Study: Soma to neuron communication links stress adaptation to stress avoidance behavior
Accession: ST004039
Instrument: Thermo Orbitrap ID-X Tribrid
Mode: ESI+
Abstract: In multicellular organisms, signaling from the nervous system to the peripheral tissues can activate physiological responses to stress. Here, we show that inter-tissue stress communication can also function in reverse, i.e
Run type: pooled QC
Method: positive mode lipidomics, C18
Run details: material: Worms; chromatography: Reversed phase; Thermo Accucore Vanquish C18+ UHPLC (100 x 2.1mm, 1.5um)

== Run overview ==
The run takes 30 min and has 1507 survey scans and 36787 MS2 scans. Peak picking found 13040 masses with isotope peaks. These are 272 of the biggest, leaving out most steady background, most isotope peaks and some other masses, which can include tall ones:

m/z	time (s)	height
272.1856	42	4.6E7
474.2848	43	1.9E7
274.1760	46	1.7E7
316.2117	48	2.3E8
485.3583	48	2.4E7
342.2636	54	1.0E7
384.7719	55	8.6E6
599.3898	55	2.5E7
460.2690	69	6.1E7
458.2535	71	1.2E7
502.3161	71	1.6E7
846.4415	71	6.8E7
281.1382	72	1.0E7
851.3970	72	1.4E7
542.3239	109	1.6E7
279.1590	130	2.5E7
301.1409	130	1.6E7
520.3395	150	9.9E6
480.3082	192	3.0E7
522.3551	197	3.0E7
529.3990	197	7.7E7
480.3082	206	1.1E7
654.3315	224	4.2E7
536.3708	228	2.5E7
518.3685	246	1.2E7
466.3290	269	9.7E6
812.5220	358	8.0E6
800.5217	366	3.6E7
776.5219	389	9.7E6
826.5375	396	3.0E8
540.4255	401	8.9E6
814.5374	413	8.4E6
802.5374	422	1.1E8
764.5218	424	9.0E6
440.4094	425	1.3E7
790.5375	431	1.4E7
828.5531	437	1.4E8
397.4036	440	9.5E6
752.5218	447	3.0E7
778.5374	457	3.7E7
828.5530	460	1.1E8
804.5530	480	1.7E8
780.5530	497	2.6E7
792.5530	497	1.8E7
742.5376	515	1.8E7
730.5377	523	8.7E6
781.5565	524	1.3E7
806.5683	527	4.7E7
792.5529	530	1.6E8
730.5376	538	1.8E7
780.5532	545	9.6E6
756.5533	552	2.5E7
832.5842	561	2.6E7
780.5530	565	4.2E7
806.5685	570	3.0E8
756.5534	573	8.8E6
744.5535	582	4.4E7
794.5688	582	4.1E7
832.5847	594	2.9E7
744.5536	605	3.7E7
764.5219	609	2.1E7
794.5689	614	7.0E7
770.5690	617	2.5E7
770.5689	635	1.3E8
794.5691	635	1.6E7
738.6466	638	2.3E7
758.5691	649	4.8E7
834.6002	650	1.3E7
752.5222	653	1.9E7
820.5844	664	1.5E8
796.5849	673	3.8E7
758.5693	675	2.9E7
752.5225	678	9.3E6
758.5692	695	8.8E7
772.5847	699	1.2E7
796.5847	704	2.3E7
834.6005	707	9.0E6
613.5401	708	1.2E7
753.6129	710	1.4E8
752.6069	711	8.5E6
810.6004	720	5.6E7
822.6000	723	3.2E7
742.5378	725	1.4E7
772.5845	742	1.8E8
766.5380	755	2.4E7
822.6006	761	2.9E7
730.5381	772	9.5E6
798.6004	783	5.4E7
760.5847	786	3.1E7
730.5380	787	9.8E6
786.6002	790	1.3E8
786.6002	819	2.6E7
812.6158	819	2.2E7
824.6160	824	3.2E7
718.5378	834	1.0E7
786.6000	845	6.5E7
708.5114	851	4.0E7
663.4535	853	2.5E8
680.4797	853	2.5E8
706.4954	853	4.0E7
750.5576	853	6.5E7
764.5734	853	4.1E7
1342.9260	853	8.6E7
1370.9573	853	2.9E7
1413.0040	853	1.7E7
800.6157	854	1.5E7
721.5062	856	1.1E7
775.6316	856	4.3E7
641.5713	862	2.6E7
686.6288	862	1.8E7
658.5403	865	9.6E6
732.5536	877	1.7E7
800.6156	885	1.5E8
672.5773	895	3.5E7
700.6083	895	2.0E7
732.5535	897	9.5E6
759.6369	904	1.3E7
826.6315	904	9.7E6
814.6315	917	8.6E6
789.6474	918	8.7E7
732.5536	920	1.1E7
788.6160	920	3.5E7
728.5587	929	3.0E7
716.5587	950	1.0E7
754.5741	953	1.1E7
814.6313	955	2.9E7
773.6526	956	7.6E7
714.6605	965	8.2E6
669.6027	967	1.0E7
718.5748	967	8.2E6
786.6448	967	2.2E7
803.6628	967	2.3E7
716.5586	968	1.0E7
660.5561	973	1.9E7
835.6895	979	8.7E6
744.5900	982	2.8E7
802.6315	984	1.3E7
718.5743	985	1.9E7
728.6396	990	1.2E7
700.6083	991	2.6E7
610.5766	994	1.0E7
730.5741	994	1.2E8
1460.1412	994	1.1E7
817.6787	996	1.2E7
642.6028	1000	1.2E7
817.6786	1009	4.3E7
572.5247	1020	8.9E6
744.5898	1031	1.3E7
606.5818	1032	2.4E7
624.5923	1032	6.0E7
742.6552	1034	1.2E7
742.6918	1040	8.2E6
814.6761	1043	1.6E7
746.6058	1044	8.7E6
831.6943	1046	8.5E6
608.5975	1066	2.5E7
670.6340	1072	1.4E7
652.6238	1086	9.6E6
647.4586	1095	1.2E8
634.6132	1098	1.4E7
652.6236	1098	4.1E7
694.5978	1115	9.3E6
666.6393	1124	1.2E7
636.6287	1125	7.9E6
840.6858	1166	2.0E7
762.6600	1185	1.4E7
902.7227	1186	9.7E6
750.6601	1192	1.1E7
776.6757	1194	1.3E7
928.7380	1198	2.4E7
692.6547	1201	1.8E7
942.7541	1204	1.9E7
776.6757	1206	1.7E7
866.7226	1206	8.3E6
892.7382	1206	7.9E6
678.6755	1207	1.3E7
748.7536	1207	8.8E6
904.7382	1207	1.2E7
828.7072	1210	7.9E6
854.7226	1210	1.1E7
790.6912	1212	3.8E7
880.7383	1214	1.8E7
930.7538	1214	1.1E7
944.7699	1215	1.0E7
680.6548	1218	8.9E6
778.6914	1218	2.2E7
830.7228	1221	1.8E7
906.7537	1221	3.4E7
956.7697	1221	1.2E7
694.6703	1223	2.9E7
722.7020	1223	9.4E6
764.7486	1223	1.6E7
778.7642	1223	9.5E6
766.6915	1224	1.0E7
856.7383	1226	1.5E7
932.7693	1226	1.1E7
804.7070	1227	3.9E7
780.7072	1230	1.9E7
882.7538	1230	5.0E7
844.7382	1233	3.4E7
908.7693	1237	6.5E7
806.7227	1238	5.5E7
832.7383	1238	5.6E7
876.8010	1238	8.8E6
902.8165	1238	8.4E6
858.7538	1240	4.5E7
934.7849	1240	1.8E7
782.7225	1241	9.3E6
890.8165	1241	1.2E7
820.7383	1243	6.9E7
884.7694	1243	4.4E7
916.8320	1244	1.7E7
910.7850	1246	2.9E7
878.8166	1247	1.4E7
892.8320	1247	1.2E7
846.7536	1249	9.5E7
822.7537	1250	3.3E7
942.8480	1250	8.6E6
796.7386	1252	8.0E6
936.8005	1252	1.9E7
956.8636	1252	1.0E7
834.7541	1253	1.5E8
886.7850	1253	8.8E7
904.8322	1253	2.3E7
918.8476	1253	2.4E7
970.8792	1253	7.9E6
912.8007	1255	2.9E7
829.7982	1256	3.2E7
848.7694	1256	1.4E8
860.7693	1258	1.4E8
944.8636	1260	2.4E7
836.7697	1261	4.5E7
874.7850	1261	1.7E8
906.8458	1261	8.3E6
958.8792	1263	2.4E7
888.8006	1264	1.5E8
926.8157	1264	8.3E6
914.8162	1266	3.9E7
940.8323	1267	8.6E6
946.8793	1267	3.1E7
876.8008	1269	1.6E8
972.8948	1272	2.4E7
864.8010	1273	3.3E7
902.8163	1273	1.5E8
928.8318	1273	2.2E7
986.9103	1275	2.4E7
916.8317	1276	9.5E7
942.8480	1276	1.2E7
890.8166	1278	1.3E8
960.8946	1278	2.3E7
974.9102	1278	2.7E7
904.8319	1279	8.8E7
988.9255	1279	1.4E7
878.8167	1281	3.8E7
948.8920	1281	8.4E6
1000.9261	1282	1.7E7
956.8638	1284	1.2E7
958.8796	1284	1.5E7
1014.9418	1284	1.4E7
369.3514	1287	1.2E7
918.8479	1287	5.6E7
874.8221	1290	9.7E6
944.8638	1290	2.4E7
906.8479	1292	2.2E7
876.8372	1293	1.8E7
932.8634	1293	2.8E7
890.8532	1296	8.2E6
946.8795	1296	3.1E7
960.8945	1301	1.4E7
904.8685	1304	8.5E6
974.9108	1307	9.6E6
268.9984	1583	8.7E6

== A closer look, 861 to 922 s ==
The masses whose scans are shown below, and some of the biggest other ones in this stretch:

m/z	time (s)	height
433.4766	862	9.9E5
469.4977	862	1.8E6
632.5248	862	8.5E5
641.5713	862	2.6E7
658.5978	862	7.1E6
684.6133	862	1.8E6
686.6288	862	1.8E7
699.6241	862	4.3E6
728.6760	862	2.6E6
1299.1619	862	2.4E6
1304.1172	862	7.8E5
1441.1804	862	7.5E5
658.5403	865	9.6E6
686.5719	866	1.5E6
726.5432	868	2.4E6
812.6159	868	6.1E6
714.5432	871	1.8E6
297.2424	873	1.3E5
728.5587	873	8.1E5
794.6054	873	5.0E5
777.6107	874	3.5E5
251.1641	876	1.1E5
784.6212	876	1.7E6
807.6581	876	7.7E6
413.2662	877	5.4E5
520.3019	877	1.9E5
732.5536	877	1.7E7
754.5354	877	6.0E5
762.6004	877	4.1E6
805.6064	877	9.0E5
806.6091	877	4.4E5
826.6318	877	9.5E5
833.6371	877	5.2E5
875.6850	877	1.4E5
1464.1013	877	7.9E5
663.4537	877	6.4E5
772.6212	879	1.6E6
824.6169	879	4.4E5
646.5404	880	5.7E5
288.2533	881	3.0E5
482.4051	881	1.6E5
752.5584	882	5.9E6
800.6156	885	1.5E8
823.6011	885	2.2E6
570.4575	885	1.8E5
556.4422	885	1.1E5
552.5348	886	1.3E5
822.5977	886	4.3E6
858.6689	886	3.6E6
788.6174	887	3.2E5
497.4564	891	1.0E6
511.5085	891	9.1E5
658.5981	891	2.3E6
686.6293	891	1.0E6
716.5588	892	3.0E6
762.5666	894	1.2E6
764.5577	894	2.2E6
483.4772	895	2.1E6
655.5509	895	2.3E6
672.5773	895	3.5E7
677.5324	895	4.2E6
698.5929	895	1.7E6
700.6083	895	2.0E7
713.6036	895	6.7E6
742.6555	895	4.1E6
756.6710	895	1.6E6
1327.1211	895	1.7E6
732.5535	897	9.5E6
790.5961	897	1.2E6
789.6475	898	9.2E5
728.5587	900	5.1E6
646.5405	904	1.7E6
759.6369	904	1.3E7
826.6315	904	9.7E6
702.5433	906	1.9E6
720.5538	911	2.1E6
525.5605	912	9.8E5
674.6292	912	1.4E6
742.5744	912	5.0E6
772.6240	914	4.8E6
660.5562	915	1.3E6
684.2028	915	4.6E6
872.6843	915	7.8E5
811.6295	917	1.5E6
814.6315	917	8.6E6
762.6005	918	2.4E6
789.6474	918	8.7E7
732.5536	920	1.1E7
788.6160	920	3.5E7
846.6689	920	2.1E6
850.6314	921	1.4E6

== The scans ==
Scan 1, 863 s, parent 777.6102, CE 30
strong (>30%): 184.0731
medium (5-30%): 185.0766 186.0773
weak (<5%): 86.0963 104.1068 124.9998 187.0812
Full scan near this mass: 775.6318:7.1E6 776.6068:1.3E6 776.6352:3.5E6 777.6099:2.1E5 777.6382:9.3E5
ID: Best ion formula, uncertain: C42H86N2O8P+. Another ion of the same compound would help confirm this. Confidence 0.88. The spectrum may be mixed.
Peak formulas, by exact mass:
  184.0731 C5H15NO4P+

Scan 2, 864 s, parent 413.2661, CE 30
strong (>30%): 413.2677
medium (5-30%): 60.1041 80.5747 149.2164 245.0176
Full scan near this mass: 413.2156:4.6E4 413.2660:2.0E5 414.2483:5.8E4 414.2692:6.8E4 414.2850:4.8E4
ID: Ion formula C24H38NaO4+; adduct and structure open. This scan alone may not settle the call.

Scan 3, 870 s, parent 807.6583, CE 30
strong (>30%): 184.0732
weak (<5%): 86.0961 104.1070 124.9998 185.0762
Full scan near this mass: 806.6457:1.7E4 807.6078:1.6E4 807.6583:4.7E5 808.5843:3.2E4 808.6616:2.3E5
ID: Ion formula C44H92N2O8P+; adduct and structure open. Confidence 1.00. Likely class: Glycerophospholipids.
Peak formulas, by exact mass:
  184.0732 C5H15NO4P+

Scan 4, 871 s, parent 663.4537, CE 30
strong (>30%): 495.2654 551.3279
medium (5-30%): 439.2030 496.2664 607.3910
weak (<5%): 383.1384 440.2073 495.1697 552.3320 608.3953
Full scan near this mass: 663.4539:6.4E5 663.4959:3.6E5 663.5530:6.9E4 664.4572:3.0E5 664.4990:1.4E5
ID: C42H63O4P, seen as [M+H]+. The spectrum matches Tris(2,4-di-tert-butylphenyl)phosphate, CC(C)(C)c1ccc(OP(=O)(Oc2ccc(C(C)(C)C)cc2C(C)(C)C)Oc2ccc(C(C)(C)C)cc2C(C)(C)C)c(C(C)(C)C)c1 (MSI level 2).
Peak formulas, by exact mass:
  439.2030 C26H32O4P+
  495.2654 C30H40O4P+
  551.3279 C34H48O4P+
  607.3910 C38H56O4P+ (loss of C4H8)

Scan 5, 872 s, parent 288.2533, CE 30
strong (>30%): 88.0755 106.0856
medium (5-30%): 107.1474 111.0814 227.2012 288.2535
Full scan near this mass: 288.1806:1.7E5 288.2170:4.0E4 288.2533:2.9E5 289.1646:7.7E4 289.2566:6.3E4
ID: Lauryl diethanolamide, CCCCCCCCCCCC(=O)N(CCO)CCO or a close isomer (C16H33NO3, [M+H]+). Confidence 0.98. Likely class: Fatty Acyls.
Peak formulas, by exact mass:
  88.0755 C4H10NO+
  106.0856 C4H12NO2+
  288.2535 C16H34NO3+ (precursor)
Chance of each structure for C16H33NO3 [M+H]+:
  Lauryl diethanolamide, CCCCCCCCCCCC(=O)N(CCO)CCO (0.16)
  none of these (0.84)

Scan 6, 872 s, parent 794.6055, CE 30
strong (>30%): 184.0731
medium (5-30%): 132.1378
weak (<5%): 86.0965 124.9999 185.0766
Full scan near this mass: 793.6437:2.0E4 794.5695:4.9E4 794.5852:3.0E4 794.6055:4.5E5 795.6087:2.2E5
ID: ether phosphatidylcholine; PC O-38:5; C46H84NO7P; [M+H]+.
Peak formulas, by exact mass:
  132.1378 C7H18NO+
  184.0731 C5H15NO4P+

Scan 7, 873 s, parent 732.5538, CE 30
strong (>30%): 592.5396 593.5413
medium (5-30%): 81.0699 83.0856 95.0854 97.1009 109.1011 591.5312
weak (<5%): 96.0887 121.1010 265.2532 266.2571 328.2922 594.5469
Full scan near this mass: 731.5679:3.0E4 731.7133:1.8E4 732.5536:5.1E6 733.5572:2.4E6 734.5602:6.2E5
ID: Ion formula C40H79NO8P+; adduct and structure open. Confidence 0.97. Likely class: Glycerophospholipids.
Peak formulas, by exact mass:
  81.0699 C6H9+
  83.0856 C6H11+
  95.0854 C7H11+
  97.1009 C7H13+
  109.1011 C8H13+

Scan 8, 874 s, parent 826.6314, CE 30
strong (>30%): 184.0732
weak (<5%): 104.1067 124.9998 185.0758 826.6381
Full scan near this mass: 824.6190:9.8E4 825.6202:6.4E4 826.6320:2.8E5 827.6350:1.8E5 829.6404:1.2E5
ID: C47H89NO8P+; most likely C47H88NO8P as [M+H]+. No structure assigned. Confidence 0.99. Likely class: Glycerophospholipids.
Peak formulas, by exact mass:
  184.0732 C5H15NO4P+
  826.6381 C47H89NO8P+ (precursor)

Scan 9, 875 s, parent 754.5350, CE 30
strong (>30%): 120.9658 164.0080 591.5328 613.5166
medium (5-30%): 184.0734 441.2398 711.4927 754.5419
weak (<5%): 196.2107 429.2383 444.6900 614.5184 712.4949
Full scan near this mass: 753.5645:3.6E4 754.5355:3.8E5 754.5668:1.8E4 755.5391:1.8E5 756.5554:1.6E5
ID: Ion formula C40H78NNaO8P+; adduct and structure open. Confidence 0.97. Likely class: Glycerophospholipids.
Peak formulas, by exact mass:
  164.0080 C2H8NNaO4P+
  429.2383 C22H38O6P+
  613.5166 C38H70NaO4+
  711.4927 C38H73NaO8P+ (loss of C2H5N)
  754.5419 C40H78NNaO8P+ (precursor)

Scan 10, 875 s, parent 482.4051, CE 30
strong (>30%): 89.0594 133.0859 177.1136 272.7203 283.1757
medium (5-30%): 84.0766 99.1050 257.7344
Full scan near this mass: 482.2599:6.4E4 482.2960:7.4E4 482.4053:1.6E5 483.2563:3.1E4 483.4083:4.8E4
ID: Ion formula C25H56NO7+; adduct and structure open. Confidence 1.00.

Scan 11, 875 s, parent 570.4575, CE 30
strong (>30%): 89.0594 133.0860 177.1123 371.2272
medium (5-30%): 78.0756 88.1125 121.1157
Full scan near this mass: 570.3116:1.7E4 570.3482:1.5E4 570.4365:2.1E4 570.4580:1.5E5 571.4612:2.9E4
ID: Ion formula C29H64NO9+; adduct and structure open. Confidence 0.97. Likely class: Organooxygen compounds.
Peak formulas, by exact mass:
  89.0594 C4H9O2+
  133.0860 C6H13O3+
  177.1123 C8H17O4+
  371.2272 C16H35O9+

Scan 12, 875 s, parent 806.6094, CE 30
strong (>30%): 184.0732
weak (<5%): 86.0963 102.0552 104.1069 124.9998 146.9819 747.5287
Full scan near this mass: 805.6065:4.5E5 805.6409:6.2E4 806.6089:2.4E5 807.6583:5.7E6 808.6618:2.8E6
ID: C47H85NO7P+; most likely C47H84NO7P as [M+H]+. No structure assigned. Confidence 0.98. Likely class: Glycerophospholipids.
Peak formulas, by exact mass:
  86.0963 C5H12N+
  184.0732 C5H15NO4P+

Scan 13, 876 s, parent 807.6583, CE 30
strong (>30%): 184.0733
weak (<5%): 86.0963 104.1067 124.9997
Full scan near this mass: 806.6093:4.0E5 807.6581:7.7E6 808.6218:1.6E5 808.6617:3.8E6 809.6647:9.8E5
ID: Ion formula C44H92N2O8P+; adduct and structure open. Confidence 1.00. Likely class: Glycerophospholipids.
Peak formulas, by exact mass:
  184.0733 C5H15NO4P+

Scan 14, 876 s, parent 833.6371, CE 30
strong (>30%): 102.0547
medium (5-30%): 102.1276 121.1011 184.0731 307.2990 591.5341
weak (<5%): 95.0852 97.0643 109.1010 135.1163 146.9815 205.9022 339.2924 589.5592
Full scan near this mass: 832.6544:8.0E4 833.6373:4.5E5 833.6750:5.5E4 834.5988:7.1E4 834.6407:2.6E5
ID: Low-mass fragments fit 121.1011 C9H13+, 102.1276 C6H16N+, 102.0547 C4H8NO2+. Formula: undetermined. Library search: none.

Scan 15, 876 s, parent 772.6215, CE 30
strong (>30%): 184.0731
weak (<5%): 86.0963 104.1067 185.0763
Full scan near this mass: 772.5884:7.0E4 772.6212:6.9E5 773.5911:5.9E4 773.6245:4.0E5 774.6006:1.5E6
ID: C44H87NO7P+; most likely C44H86NO7P as [M+H]+. No structure assigned. Confidence 0.94. Likely class: Glycerophospholipids.
Peak formulas, by exact mass:
  184.0731 C5H15NO4P+

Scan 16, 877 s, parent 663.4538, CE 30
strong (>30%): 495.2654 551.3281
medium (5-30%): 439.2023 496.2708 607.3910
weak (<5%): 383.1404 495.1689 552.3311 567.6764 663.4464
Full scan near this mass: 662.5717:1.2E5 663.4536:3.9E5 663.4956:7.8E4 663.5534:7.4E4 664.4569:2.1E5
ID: Tris(2,4-di-tert-butylphenyl)phosphate, C42H63O4P, [M+H]+, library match (level 2). SMILES CC(C)(C)c1ccc(OP(=O)(Oc2ccc(C(C)(C)C)cc2C(C)(C)C)Oc2ccc(C(C)(C)C)cc2C(C)(C)C)c(C(C)(C)C)c1.
Peak formulas, by exact mass:
  383.1404 C22H24O4P+
  439.2023 C26H32O4P+
  495.2654 C30H40O4P+
  551.3281 C34H48O4P+
  607.3910 C38H56O4P+ (loss of C4H8)
  663.4464 C42H64O4P+ (precursor)

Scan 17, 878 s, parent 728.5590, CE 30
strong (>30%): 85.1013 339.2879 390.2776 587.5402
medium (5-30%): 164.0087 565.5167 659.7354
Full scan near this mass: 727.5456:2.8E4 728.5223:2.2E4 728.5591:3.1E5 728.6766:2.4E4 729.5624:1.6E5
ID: C41H79NO7P+; most likely C41H78NO7P as [M+H]+. No structure assigned. Confidence 0.97. Likely class: Glycerophospholipids.
Peak formulas, by exact mass:
  85.1013 C6H13+
  339.2879 C21H39O3+
  390.2776 C27H36NO+
  565.5167 C36H69O4+
  587.5402 C39H71O3+

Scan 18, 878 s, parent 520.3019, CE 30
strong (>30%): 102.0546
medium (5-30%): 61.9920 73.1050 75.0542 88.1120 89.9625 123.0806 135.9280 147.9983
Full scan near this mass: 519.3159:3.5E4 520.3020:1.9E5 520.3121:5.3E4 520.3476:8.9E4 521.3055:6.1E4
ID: Low-mass fragments fit 123.0806 C8H11O+, 102.0546 C4H8NO2+, 88.1120 C5H14N+. Tentative formulas, best first: C27H42N3O7+ 0.16. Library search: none.

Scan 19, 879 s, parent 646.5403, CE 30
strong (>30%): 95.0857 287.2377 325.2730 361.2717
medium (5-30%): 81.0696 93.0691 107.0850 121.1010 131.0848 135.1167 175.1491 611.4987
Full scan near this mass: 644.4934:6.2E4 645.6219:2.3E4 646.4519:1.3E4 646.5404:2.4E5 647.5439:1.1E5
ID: Level 3: DG 17:1_20:4 | C40H68O5 | [M+NH4]+.
Peak formulas, by exact mass:
  81.0696 C6H9+
  93.0691 C7H9+
  95.0857 C7H11+
  107.0850 C8H11+
  121.1010 C9H13+
  131.0848 C10H11+
  135.1167 C10H15+
  325.2730 C20H37O3+

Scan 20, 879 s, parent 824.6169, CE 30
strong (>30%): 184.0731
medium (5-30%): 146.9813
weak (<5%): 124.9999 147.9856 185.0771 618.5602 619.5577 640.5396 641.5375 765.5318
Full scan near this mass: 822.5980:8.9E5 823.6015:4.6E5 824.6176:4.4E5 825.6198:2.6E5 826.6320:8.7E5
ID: C47H87NO8P+; most likely C47H86NO8P as [M+H]+. No structure assigned. Confidence 0.90. Likely class: Glycerophospholipids.
Peak formulas, by exact mass:
  184.0731 C5H15NO4P+

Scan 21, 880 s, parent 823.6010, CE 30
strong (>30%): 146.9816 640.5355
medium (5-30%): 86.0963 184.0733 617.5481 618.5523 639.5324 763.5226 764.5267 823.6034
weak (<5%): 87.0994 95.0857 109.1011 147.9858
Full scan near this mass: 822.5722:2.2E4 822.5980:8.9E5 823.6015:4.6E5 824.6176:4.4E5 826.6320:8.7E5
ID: Precursor loses C3H9N to 764.5267. Low-mass fragments fit 86.0963 C5H12N+. Formula: undetermined. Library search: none.

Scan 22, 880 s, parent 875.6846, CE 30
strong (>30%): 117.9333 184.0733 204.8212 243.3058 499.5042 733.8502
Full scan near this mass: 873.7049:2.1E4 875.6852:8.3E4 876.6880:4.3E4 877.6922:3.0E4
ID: Tentatively the lipid PC 40:2;O (C48H92NO9P, [M+NH4]+). Much of the strong signal is not assigned to this ion.

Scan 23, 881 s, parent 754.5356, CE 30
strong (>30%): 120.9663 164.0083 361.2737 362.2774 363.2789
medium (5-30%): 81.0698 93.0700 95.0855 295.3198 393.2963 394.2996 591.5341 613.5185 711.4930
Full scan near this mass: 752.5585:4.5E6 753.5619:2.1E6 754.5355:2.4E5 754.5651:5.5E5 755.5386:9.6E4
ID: Best ion formula, uncertain: C40H78NNaO8P+. Confidence 0.72. The spectrum may be mixed.
Peak formulas, by exact mass:
  81.0698 C6H9+
  93.0700 C7H9+
  95.0855 C7H11+
  164.0083 C2H8NNaO4P+
  361.2737 C23H37O3+
  393.2963 C22H42NaO4+
  591.5341 C38H71O4+
  711.4930 C38H73NaO8P+ (loss of C2H5N)

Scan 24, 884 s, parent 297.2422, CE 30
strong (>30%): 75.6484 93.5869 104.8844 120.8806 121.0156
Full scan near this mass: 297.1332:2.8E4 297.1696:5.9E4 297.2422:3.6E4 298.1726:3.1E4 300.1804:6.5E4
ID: Best ion formula, uncertain: C18H33O3+. This scan alone may not settle the call. Much of the strong signal is not assigned to this ion. The spectrum may be mixed.

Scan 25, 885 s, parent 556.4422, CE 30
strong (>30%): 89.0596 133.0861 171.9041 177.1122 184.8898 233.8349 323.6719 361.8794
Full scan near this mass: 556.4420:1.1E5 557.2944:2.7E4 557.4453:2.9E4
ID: C28H62NO9+; most likely C28H58O9 as [M+NH4]+. No structure assigned. Confidence 0.92. Likely class: Organooxygen compounds.
Peak formulas, by exact mass:
  89.0596 C4H9O2+
  133.0861 C6H13O3+
  177.1122 C8H17O4+
Chance of each structure for C28H58O9 [M+NH4]+:
  Octaethylene glycol monododecyl ether, CCCCCCCCCCCCOCCOCCOCCOCCOCCOCCOCCOCCO (0.46)
  CCCCCCOCCOCCOCCOCCOCCOCCOCCOCCOCCCCCC (0.07)
  none of these (0.47)

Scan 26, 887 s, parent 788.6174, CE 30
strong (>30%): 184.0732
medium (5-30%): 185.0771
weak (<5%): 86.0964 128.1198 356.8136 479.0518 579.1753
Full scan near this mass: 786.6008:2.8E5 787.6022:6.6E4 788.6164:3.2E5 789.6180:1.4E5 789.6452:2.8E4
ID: Fragments are those of a phosphatidylcholine. Mass fits PC 36:1, C44H86NO8P, as [M+H]+.
Peak formulas, by exact mass:
  184.0732 C5H15NO4P+

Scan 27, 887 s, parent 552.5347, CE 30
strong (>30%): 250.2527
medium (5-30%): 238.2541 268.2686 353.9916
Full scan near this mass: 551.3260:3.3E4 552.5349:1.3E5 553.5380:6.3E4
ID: Ion formula C35H70NO3+; adduct and structure open. Confidence 1.00.
Peak formulas, by exact mass:
  250.2527 C17H32N+

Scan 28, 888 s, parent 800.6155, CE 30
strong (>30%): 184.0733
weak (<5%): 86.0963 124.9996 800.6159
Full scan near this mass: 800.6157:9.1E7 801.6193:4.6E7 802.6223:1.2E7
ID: C45H87NO8P+; most likely C45H86NO8P as [M+H]+. No structure assigned. Confidence 0.98. Likely class: Glycerophospholipids.
Peak formulas, by exact mass:
  184.0733 C5H15NO4P+
  800.6159 C45H87NO8P+ (precursor)

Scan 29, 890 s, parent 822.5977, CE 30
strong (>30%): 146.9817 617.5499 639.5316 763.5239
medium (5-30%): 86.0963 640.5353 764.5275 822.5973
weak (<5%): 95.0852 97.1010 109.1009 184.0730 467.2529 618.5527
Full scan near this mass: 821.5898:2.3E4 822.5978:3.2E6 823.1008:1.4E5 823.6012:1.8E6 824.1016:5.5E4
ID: Best ion formula, uncertain: C45H86NNaO8P+.
Peak formulas, by exact mass:
  86.0963 C5H12N+
  146.9817 C2H5NaO4P+
  617.5499 C40H73O4+
  763.5239 C42H77NaO8P+ (loss of C3H9N)
  822.5973 C45H86NNaO8P+ (precursor)

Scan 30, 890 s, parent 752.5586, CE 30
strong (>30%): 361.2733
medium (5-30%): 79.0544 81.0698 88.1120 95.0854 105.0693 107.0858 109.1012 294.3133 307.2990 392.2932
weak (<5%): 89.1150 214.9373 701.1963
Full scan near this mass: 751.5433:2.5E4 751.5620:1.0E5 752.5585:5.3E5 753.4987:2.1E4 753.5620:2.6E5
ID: Ion formula C43H79NO7P+; adduct and structure open. Confidence 1.00. Likely class: Glycerophospholipids.
Peak formulas, by exact mass:
  79.0544 C6H7+
  81.0698 C6H9+
  88.1120 C5H14N+
  95.0854 C7H11+
  105.0693 C8H9+
  107.0858 C8H11+
  109.1012 C8H13+
  307.2990 C21H39O+
  361.2733 C23H37O3+
  392.2932 C27H38NO+

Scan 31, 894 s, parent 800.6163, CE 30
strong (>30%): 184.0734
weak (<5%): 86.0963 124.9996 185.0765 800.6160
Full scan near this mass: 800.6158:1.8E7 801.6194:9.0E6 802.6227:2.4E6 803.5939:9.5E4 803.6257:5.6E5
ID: C45H87NO8P+; most likely C45H86NO8P as [M+H]+. No structure assigned. Confidence 0.98.
Peak formulas, by exact mass:
  184.0734 C5H15NO4P+
  800.6160 C45H87NO8P+ (precursor)

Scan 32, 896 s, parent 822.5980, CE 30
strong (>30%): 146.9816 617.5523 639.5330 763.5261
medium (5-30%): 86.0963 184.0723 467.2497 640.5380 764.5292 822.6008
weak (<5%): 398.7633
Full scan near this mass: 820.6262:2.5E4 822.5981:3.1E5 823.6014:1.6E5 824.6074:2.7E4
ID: Best ion formula, uncertain: C45H86NNaO8P+.
Peak formulas, by exact mass:
  86.0963 C5H12N+
  146.9816 C2H5NaO4P+
  617.5523 C43H71NO+•
  639.5330 C42H71O4+
  822.6008 C45H86NNaO8P+ (precursor)

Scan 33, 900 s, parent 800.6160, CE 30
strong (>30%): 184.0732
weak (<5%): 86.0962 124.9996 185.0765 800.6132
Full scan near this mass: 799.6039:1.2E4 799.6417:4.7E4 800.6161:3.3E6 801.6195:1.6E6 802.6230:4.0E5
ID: C45H87NO8P+; most likely C45H86NO8P as [M+H]+. No structure assigned. Confidence 0.98.
Peak formulas, by exact mass:
  184.0732 C5H15NO4P+
  800.6132 C45H87NO8P+ (precursor)

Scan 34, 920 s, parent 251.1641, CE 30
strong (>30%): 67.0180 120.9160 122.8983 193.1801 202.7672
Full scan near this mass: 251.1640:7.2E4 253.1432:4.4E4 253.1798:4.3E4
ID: Best ion formula, uncertain: C15H23O3+. Much of the strong signal is not assigned to this ion.

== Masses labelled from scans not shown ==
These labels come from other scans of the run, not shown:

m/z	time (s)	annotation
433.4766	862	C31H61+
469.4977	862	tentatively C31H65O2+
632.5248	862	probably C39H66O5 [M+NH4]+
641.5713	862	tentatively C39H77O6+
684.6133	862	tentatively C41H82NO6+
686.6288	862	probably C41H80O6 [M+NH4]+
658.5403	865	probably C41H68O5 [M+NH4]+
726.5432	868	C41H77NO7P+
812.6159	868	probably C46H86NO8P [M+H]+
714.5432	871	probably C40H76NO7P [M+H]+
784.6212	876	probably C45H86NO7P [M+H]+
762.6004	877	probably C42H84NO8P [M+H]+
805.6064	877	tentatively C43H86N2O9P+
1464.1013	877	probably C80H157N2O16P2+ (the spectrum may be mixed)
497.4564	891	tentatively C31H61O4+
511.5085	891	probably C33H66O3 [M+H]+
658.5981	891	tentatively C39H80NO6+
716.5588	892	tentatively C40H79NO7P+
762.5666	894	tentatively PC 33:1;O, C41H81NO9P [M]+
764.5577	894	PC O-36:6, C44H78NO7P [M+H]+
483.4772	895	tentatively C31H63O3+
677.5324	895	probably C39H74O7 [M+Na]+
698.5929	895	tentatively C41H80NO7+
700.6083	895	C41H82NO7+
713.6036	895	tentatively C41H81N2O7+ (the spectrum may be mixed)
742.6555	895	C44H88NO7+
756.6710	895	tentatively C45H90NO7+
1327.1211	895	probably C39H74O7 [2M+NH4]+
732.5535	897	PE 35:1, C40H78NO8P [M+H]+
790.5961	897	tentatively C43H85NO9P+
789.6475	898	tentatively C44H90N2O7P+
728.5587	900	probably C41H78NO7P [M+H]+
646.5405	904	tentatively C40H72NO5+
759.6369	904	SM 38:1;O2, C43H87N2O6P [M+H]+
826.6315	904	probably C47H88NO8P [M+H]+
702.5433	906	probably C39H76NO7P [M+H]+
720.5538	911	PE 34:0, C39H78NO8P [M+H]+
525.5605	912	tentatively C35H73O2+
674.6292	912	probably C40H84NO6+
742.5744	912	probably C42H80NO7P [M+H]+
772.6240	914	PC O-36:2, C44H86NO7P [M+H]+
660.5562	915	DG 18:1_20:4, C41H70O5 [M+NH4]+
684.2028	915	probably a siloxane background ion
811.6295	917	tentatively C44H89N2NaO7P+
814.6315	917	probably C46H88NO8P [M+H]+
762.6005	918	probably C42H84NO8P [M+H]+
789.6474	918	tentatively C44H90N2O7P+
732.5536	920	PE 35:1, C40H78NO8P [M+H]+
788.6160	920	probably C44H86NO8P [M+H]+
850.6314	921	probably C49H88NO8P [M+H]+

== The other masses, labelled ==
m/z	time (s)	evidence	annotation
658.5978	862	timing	probably [M+NH4]+ of the molecule that gives 641.5713 (tentatively C39H76O6)
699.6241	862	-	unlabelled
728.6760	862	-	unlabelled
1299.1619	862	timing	probably [2M+NH4]+ of the molecule that gives 641.5713 (tentatively C39H76O6)
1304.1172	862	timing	probably [2M+Na]+ of the molecule that gives 641.5713 (tentatively C39H76O6)
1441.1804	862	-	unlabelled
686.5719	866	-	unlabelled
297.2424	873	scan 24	tentatively C18H33O3+ (the spectrum may be mixed)
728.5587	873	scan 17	probably C41H78NO7P [M+H]+
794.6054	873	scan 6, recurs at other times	PC O-38:5, C46H84NO7P [M+H]+ (perhaps background, or a peak's tail)
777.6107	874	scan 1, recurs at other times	tentatively C42H86N2O8P+ (the spectrum may be mixed) (perhaps background, or a peak's tail)
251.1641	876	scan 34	tentatively C15H23O3+ (the spectrum may be mixed)
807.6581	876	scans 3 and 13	C44H92N2O8P+
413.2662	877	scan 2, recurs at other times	probably C24H38NaO4+ (perhaps background, or a peak's tail)
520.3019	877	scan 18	unlabelled
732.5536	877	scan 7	C40H79NO8P+
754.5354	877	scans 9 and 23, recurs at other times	C40H78NNaO8P+ (perhaps background, or a peak's tail)
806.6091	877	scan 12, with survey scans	probably an isotope peak of 805.6064, and not the ion that its scan alone suggests
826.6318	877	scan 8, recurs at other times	probably C47H88NO8P [M+H]+ (perhaps background, or a peak's tail)
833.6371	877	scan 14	unlabelled
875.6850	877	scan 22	tentatively PC 40:2;O, C48H92NO9P [M+NH4]+ (the spectrum may be mixed)
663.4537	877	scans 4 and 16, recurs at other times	putatively Tris(2,4-di-tert-butylphenyl)phosphate, C42H63O4P [M+H]+, usually a lab contaminant (perhaps background, or a peak's tail)
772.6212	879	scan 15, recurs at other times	probably C44H86NO7P [M+H]+ (perhaps background, or a peak's tail)
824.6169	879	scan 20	probably C47H86NO8P [M+H]+
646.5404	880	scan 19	DG 17:1_20:4, C40H68O5 [M+NH4]+
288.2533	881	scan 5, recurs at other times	Lauryl diethanolamide or an isomer, C16H33NO3 [M+H]+, usually a lab contaminant (perhaps background, or a peak's tail)
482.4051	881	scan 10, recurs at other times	C25H56NO7+ (perhaps background, or a peak's tail)
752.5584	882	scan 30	C43H79NO7P+
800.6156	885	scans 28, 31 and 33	probably C45H86NO8P [M+H]+
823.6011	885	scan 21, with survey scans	probably an isotope peak of 822.5977
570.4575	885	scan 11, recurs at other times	C29H64NO9+ (perhaps background, or a peak's tail)
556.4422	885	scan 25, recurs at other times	probably C28H58O9 [M+NH4]+ (perhaps background, or a peak's tail)
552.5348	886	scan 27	C35H70NO3+
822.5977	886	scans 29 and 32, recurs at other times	tentatively C45H86NNaO8P+ (perhaps background, or a peak's tail)
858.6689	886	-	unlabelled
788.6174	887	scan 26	PC 36:1, C44H86NO8P [M+H]+
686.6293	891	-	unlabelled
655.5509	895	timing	probably [M+H]+ of the molecule that gives 677.5324 (C39H74O7)
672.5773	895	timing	probably [M+NH4]+ of the molecule that gives 677.5324 (C39H74O7)
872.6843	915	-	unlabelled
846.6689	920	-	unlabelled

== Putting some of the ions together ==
- At 862 s, 4 masses probably come from one molecule, C39H76O6: 641.5713 [M+H]+, 658.5978 [M+NH4]+, 1304.1172 [2M+Na]+ and 1299.1619 [2M+NH4]+.
- At 895 s, 3 masses probably come from one molecule, C39H74O7: 677.5324 [M+Na]+, 655.5509 [M+H]+ and 672.5773 [M+NH4]+.